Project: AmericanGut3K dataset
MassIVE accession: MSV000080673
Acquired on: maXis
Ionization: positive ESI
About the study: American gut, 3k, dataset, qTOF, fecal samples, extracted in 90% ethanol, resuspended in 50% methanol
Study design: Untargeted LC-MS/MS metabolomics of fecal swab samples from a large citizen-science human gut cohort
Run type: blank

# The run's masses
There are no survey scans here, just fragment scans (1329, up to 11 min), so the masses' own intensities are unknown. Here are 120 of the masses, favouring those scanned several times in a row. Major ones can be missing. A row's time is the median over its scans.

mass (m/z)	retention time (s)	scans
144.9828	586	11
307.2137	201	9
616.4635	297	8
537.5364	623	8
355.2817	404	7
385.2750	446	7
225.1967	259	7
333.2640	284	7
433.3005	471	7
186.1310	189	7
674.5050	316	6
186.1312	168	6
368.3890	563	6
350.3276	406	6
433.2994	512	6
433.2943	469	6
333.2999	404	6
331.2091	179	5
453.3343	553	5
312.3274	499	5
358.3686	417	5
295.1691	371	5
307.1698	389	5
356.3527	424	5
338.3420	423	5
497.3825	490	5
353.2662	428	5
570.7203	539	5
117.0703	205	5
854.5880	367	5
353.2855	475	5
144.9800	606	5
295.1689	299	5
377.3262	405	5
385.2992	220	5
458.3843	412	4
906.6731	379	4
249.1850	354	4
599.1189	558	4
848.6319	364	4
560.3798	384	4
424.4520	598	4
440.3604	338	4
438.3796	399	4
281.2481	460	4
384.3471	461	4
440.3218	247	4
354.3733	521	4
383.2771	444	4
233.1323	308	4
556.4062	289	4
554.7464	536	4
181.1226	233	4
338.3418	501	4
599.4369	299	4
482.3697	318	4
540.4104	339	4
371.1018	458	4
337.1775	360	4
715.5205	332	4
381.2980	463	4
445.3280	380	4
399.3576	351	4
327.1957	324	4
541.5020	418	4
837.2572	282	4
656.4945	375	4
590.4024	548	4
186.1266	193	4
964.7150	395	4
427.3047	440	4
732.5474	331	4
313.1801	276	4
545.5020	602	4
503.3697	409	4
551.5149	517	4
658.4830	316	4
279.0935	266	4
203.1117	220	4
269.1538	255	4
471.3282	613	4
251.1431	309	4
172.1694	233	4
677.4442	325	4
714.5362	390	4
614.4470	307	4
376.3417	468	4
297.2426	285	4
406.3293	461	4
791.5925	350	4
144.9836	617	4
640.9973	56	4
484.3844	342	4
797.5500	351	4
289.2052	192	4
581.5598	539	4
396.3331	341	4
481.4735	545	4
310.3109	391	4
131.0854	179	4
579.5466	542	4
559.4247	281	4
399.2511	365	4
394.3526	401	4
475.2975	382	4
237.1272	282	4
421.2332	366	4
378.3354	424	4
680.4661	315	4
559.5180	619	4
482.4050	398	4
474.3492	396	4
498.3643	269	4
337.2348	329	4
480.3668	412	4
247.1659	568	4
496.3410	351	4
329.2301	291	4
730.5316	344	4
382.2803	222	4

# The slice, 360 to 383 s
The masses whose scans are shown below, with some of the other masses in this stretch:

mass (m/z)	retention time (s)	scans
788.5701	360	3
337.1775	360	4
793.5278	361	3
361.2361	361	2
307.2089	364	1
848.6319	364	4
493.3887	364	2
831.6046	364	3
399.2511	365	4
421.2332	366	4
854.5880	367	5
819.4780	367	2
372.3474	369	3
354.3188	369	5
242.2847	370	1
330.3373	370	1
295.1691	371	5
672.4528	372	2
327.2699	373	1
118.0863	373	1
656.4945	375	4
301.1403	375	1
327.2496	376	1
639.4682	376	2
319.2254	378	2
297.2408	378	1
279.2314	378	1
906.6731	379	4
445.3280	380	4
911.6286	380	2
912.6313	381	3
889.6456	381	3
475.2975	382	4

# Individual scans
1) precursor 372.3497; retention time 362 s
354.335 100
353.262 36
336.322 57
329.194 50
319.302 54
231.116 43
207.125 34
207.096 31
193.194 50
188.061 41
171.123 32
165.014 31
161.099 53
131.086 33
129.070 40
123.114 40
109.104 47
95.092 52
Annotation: Tentative composition C22H46NO3+. This scan alone may not settle the call.

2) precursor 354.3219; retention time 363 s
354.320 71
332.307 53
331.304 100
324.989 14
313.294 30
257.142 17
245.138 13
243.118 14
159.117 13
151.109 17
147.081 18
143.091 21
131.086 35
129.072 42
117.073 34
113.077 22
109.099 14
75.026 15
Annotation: Fragments with one fitting formula: 143.091 C5H11N4O+.

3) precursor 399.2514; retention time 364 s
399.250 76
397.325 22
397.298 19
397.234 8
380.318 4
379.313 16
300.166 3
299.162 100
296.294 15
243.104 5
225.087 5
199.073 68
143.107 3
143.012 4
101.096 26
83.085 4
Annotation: [M+H]+ of C18H39O7P, probably Tri(butoxyethyl)phosphate, CCCCOCCOP(=O)(OCCOCCCC)OCCOCCCC. Confidence 0.90.
Peak formulas, by exact mass:
- 101.096 = C6H13O+
- 199.073 = C6H16O5P+
- 225.087 = C8H18O5P+ loss of C10H22O2
- 299.162 = C12H28O6P+ loss of C6H12O
- 399.250 = precursor
Candidates for C18H39O7P [M+H]+, with the chance of each:
- 90% Tri(butoxyethyl)phosphate, CCCCOCCOP(=O)(OCCOCCCC)OCCOCCCC
- 10% other

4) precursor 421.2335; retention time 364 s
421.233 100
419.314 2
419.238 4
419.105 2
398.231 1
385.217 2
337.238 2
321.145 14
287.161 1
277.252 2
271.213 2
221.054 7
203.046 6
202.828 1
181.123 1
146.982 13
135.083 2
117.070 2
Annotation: Appears at about the same time as scan 3, and the two masses fit one molecule, C18H39O7P, as [M+H]+ there and [M+Na]+ here. [M+Na]+ of C18H39O7P; best candidate, uncertain: Tri(butoxyethyl)phosphate, CCCCOCCOP(=O)(OCCOCCCC)OCCOCCCC. Confidence 0.62.
Peak formulas, by exact mass:
- 117.070 = C9H9+
- 146.982 = C2H5NaO4P+
- 181.123 = C11H17O2+
- 221.054 = C6H15NaO5P+
- 321.145 = C12H27NaO6P+ loss of C6H12O
- 421.233 = precursor
Candidates for C18H39O7P [M+Na]+, with the chance of each:
- 72% Tri(butoxyethyl)phosphate, CCCCOCCOP(=O)(OCCOCCCC)OCCOCCCC
- 28% other

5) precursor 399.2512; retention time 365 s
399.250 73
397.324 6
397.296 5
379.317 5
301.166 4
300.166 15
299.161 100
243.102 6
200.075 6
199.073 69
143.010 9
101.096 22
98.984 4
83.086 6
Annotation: [M+H]+ of Tri(butoxyethyl)phosphate (C18H39O7P); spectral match. CCCCOCCOP(=O)(OCCOCCCC)OCCOCCCC.
Peak formulas, by exact mass:
- 83.086 = C6H11+
- 98.984 = H4O4P+
- 101.096 = C6H13O+
- 143.010 = C2H8O5P+
- 199.073 = C6H16O5P+
- 299.161 = C12H28O6P+ loss of C6H12O
- 399.250 = precursor

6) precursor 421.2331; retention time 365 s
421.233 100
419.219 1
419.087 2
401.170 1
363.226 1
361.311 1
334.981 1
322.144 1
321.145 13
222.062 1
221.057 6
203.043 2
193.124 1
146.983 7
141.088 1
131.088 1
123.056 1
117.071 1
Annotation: Elutes with scan 3, and together they fit one molecule, C18H39O7P, as [M+H]+ there and [M+Na]+ here. The ion is then C18H39NaO7P+.

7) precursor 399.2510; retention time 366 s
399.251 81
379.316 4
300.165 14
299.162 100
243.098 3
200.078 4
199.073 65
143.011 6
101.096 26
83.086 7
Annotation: Level 2: Tri(butoxyethyl)phosphate | C18H39O7P | [M+H]+ | CCCCOCCOP(=O)(OCCOCCCC)OCCOCCCC.
Peak formulas, by exact mass:
- 83.086 = C6H11+
- 101.096 = C6H13O+
- 143.011 = C2H8O5P+
- 199.073 = C6H16O5P+
- 243.098 = C8H20O6P+ loss of C10H20O
- 299.162 = C12H28O6P+ loss of C6H12O
- 399.251 = precursor

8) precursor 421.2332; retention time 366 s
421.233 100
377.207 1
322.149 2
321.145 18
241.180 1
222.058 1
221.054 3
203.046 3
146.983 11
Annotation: Appears at about the same time as scan 3, and together they fit one molecule, C18H39O7P, as [M+H]+ there and [M+Na]+ here. The ion is then C18H39NaO7P+.
Peak formulas, by exact mass:
- 146.983 = C4H4O4P+
- 221.054 = C6H15NaO5P+
- 241.180 = C14H25O3+
- 321.145 = C12H27NaO6P+ loss of C6H12O
- 421.233 = precursor

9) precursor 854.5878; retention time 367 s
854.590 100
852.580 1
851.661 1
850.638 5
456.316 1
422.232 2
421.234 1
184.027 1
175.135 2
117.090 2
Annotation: Tentative composition C43H84NO15+. This scan alone may not settle the call.

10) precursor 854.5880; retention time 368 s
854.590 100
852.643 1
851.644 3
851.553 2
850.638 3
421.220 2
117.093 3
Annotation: Tentative composition C43H84NO15+. This scan alone may not settle the call.

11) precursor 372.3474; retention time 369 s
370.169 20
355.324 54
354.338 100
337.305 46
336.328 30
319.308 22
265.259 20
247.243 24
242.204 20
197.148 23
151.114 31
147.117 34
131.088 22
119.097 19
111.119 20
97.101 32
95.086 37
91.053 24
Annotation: Ion formula C22H46NO3+; adduct and structure open.

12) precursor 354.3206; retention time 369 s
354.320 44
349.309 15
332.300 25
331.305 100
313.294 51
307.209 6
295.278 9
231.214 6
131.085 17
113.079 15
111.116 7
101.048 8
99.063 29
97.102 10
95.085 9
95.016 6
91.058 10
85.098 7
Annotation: Fragments with one fitting formula: 131.085 C10H11+, 111.116 C8H15+, 95.085 C7H11+.

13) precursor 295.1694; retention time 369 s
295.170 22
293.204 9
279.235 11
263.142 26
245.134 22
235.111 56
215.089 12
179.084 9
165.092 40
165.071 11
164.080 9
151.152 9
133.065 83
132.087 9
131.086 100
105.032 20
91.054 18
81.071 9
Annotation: Precursor loses CH4O to 263.142. Candidate ion formulas, none certain: C20H23O2+, score 0.88. If C20H23O2+: fragment formulas: 263.142 C19H19O+, 235.111 C17H15O+, 165.092 C10H13O2+, 133.065 C9H9O+, 131.086 C10H11+, 91.054 C7H7+.

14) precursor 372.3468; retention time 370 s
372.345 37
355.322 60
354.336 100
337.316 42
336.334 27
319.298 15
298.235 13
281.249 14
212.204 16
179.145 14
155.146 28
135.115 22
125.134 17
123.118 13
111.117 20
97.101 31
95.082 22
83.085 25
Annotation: Ion formula C22H46NO3+; adduct and structure open.

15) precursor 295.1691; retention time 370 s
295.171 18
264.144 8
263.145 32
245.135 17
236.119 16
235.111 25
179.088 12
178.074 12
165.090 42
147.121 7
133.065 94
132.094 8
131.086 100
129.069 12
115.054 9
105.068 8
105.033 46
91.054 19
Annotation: Ion formula C20H23O2+; adduct and structure open. Confidence 0.93.
Peak formulas, by exact mass:
- 91.054 = C7H7+
- 105.033 = C7H5O+ loss of C13H18O
- 115.054 = C9H7+ loss of C11H16O2
- 129.069 = C10H9+ loss of C10H14O2
- 131.086 = C10H11+ loss of C10H12O2
- 133.065 = C9H9O+ loss of C11H14O
- 165.090 = C10H13O2+ loss of C10H10
- 235.111 = C17H15O+ loss of C3H8O
- 236.119 = C17H16O+•
- 295.171 = precursor

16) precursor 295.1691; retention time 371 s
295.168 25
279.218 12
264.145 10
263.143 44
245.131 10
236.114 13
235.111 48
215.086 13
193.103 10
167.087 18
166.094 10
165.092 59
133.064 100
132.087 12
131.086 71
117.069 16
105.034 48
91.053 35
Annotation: C20H23O2+; most likely C20H22O2 as [M+H]+. No structure assigned. Confidence 0.87.
Peak formulas, by exact mass:
- 91.053 = C7H7+
- 117.069 = C9H9+ loss of C11H14O2
- 131.086 = C10H11+ loss of C10H12O2
- 133.064 = C9H9O+ loss of C11H14O
- 215.086 = C17H11+
- 235.111 = C17H15O+ loss of C3H8O
- 245.131 = C19H17+
- 263.143 = C19H19O+ loss of CH4O
- 295.168 = precursor

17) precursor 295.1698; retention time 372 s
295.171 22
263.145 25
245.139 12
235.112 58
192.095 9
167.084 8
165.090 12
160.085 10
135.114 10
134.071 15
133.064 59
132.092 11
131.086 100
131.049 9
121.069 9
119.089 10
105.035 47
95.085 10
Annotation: C20H23O2+; most likely C20H22O2 as [M+H]+. No structure assigned. This scan alone may not settle the call. Confidence 0.85.
Peak formulas, by exact mass:
- 95.085 = C7H11+
- 131.049 = C9H7O+ loss of C11H16O
- 131.086 = C10H11+ loss of C10H12O2
- 133.064 = C9H9O+ loss of C11H14O
- 134.071 = C9H10O+•
- 165.090 = C10H13O2+ loss of C10H10
- 235.112 = C17H15O+ loss of C3H8O
- 295.171 = precursor

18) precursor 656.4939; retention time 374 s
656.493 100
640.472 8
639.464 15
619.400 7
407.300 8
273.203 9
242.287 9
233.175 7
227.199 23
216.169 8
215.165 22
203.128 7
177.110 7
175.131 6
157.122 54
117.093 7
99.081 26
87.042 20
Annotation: Tentative composition C33H70NO11+. Confidence 0.54.
Peak formulas, by exact mass:
- 99.081 = C6H11O+
- 157.122 = C9H17O2+
- 203.128 = C10H19O4+
- 215.165 = C12H23O3+
- 227.199 = C14H27O2+
- 233.175 = C12H25O4+
- 407.300 = C21H43O7+
- 639.464 = C33H67O11+ loss of NH3
- 656.493 = precursor

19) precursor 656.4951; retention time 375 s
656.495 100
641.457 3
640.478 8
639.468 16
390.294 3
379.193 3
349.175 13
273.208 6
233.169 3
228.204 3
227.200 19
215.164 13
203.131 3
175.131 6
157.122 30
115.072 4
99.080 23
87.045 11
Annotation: Tentative composition C33H70NO11+. Another ion of the same compound would help confirm this. Confidence 0.69.
Peak formulas, by exact mass:
- 99.080 = C6H11O+
- 157.122 = C9H17O2+
- 215.164 = C12H23O3+
- 227.200 = C14H27O2+
- 273.208 = C18H27NO+•
- 639.468 = C33H67O11+ loss of NH3
- 656.495 = precursor

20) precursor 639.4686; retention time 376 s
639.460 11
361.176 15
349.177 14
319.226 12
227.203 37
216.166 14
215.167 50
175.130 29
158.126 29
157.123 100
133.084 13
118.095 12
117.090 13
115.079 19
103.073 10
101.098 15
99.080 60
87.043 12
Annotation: Tentative composition C33H67O11+.

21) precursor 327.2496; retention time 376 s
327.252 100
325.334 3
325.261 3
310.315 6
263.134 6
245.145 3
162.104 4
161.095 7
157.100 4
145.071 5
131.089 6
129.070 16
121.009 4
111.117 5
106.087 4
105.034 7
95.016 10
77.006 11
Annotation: Fragments with one fitting formula: 111.117 C8H15+.

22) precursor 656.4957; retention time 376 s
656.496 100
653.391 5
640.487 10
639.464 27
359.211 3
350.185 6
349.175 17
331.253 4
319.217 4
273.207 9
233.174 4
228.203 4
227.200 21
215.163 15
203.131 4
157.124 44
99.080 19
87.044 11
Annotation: Tentative composition C33H70NO11+. Another ion of the same compound would help confirm this. Confidence 0.69.
Peak formulas, by exact mass:
- 87.044 = C4H7O2+
- 99.080 = C6H11O+
- 215.163 = C12H23O3+
- 227.200 = C14H27O2+
- 233.174 = C12H25O4+
- 273.207 = C18H27NO+•
- 639.464 = C33H67O11+ loss of NH3
- 656.496 = precursor

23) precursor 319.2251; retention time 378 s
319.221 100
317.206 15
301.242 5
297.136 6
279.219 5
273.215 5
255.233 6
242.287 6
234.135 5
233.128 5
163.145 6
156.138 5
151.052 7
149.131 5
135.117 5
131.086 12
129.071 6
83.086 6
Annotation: Fragments with one fitting formula: 156.138 C9H18NO+, 135.117 C10H15+, 131.086 C10H11+, 83.086 C6H11+.

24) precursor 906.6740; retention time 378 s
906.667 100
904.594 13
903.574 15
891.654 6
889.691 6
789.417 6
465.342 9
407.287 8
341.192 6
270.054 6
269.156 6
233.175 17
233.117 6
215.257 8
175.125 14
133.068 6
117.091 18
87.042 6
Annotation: Tentative composition C45H96NO16+. This scan alone may not settle the call.

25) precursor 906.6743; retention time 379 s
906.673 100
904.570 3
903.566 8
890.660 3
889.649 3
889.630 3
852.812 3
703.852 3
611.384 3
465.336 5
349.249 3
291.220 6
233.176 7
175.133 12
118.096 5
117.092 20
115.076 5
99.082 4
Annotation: Ion formula C45H96NO16+; adduct and structure open. Another ion of the same compound would help confirm this.

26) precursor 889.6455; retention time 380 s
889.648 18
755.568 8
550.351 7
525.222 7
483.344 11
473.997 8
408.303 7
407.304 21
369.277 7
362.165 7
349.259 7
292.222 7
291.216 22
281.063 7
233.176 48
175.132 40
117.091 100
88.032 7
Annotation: [M+H]+ of C45H92O16, probably CC(O)COC(C)COC(C)COC(C)COC(C)COC(C)COC(C)COC(C)COC(C)COC(C)COC(C)COC(C)COC(C)COC(C)COC(C)CO. Confidence 0.71.
Peak formulas, by exact mass:
- 117.091 = C6H13O2+
- 175.132 = C9H19O3+
- 291.216 = C15H31O5+
- 349.259 = C18H37O6+
- 369.277 = C25H37O2+
- 483.344 = C31H47O4+
- 755.568 = C43H79O10+
- 889.648 = precursor
Candidates for C45H92O16 [M+H]+, with the chance of each:
- 71% CC(O)COC(C)COC(C)COC(C)COC(C)COC(C)COC(C)COC(C)COC(C)COC(C)COC(C)COC(C)COC(C)COC(C)COC(C)CO
- 29% other

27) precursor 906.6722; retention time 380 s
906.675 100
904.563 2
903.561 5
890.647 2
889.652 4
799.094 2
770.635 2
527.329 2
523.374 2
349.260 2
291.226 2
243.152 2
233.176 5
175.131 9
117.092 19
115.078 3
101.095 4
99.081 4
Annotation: Elutes with scan 26, and the two masses fit one molecule, C45H92O16, as [M+H]+ there and [M+NH4]+ here. The ion is then C45H96NO16+.
Peak formulas, by exact mass:
- 99.081 = C6H11O+
- 101.095 = C6H13O+
- 117.092 = C6H13O2+
- 233.176 = C15H23NO+•
- 349.260 = C21H35NO3+•
- 906.675 = precursor

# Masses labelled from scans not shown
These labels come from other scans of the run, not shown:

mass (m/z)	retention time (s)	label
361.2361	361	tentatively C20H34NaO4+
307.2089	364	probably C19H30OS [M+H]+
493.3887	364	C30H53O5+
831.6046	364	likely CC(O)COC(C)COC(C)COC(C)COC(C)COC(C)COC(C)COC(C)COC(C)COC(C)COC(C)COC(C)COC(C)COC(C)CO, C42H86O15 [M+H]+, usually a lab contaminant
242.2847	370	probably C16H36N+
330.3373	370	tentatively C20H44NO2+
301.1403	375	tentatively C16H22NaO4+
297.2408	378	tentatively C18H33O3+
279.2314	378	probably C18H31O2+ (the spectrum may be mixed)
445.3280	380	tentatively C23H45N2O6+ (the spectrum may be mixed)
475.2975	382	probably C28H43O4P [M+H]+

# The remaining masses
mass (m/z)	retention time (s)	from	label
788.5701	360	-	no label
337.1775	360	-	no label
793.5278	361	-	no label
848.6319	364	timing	probably [M+NH4]+ of the molecule that gives 831.6046 (C42H86O15), usually a lab contaminant
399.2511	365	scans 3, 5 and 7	likely Tri(butoxyethyl)phosphate, C18H39O7P [M+H]+, usually a lab contaminant
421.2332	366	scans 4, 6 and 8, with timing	probably [M+Na]+ of the molecule that gives 399.2511 (likely Tri(butoxyethyl)phosphate), usually a lab contaminant
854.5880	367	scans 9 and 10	tentatively C43H84NO15+
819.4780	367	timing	probably [2M+Na]+ of the molecule that gives 399.2511 (likely Tri(butoxyethyl)phosphate), usually a lab contaminant
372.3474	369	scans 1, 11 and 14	tentatively C22H46NO3+
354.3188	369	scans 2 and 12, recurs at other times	no label (perhaps background, or a peak's tail)
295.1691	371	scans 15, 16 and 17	probably C20H22O2 [M+H]+
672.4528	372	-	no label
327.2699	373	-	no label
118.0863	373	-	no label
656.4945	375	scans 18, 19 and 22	tentatively C33H70NO11+
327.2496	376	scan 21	no label
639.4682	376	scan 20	tentatively C33H67O11+
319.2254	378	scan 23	no label
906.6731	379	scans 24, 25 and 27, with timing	probably [M+NH4]+ of the molecule that gives 889.6456 (C45H92O16), usually a lab contaminant
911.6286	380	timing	probably [M+Na]+ of the molecule that gives 889.6456 (C45H92O16), usually a lab contaminant
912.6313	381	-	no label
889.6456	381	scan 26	likely CC(O)COC(C)COC(C)COC(C)COC(C)COC(C)COC(C)COC(C)COC(C)COC(C)COC(C)COC(C)COC(C)COC(C)COC(C)CO, C45H92O16 [M+H]+, usually a lab contaminant

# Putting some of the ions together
- At 364 s, 2 masses probably come from one molecule, likely CC(O)COC(C)COC(C)COC(C)COC(C)COC(C)COC(C)COC(C)COC(C)COC(C)COC(C)COC(C)COC(C)COC(C)CO (C42H86O15), usually a lab contaminant: 831.6046 [M+H]+ and 848.6319 [M+NH4]+.
- At 365 s, 3 masses probably come from one molecule, likely Tri(butoxyethyl)phosphate (C18H39O7P), usually a lab contaminant: 399.2511 [M+H]+, 421.2332 [M+Na]+ and 819.4780 [2M+Na]+.
- At 381 s, 3 masses probably come from one molecule, likely CC(O)COC(C)COC(C)COC(C)COC(C)COC(C)COC(C)COC(C)COC(C)COC(C)COC(C)COC(C)COC(C)COC(C)COC(C)CO (C45H92O16), usually a lab contaminant: 889.6456 [M+H]+, 911.6286 [M+Na]+ and 906.6731 [M+NH4]+.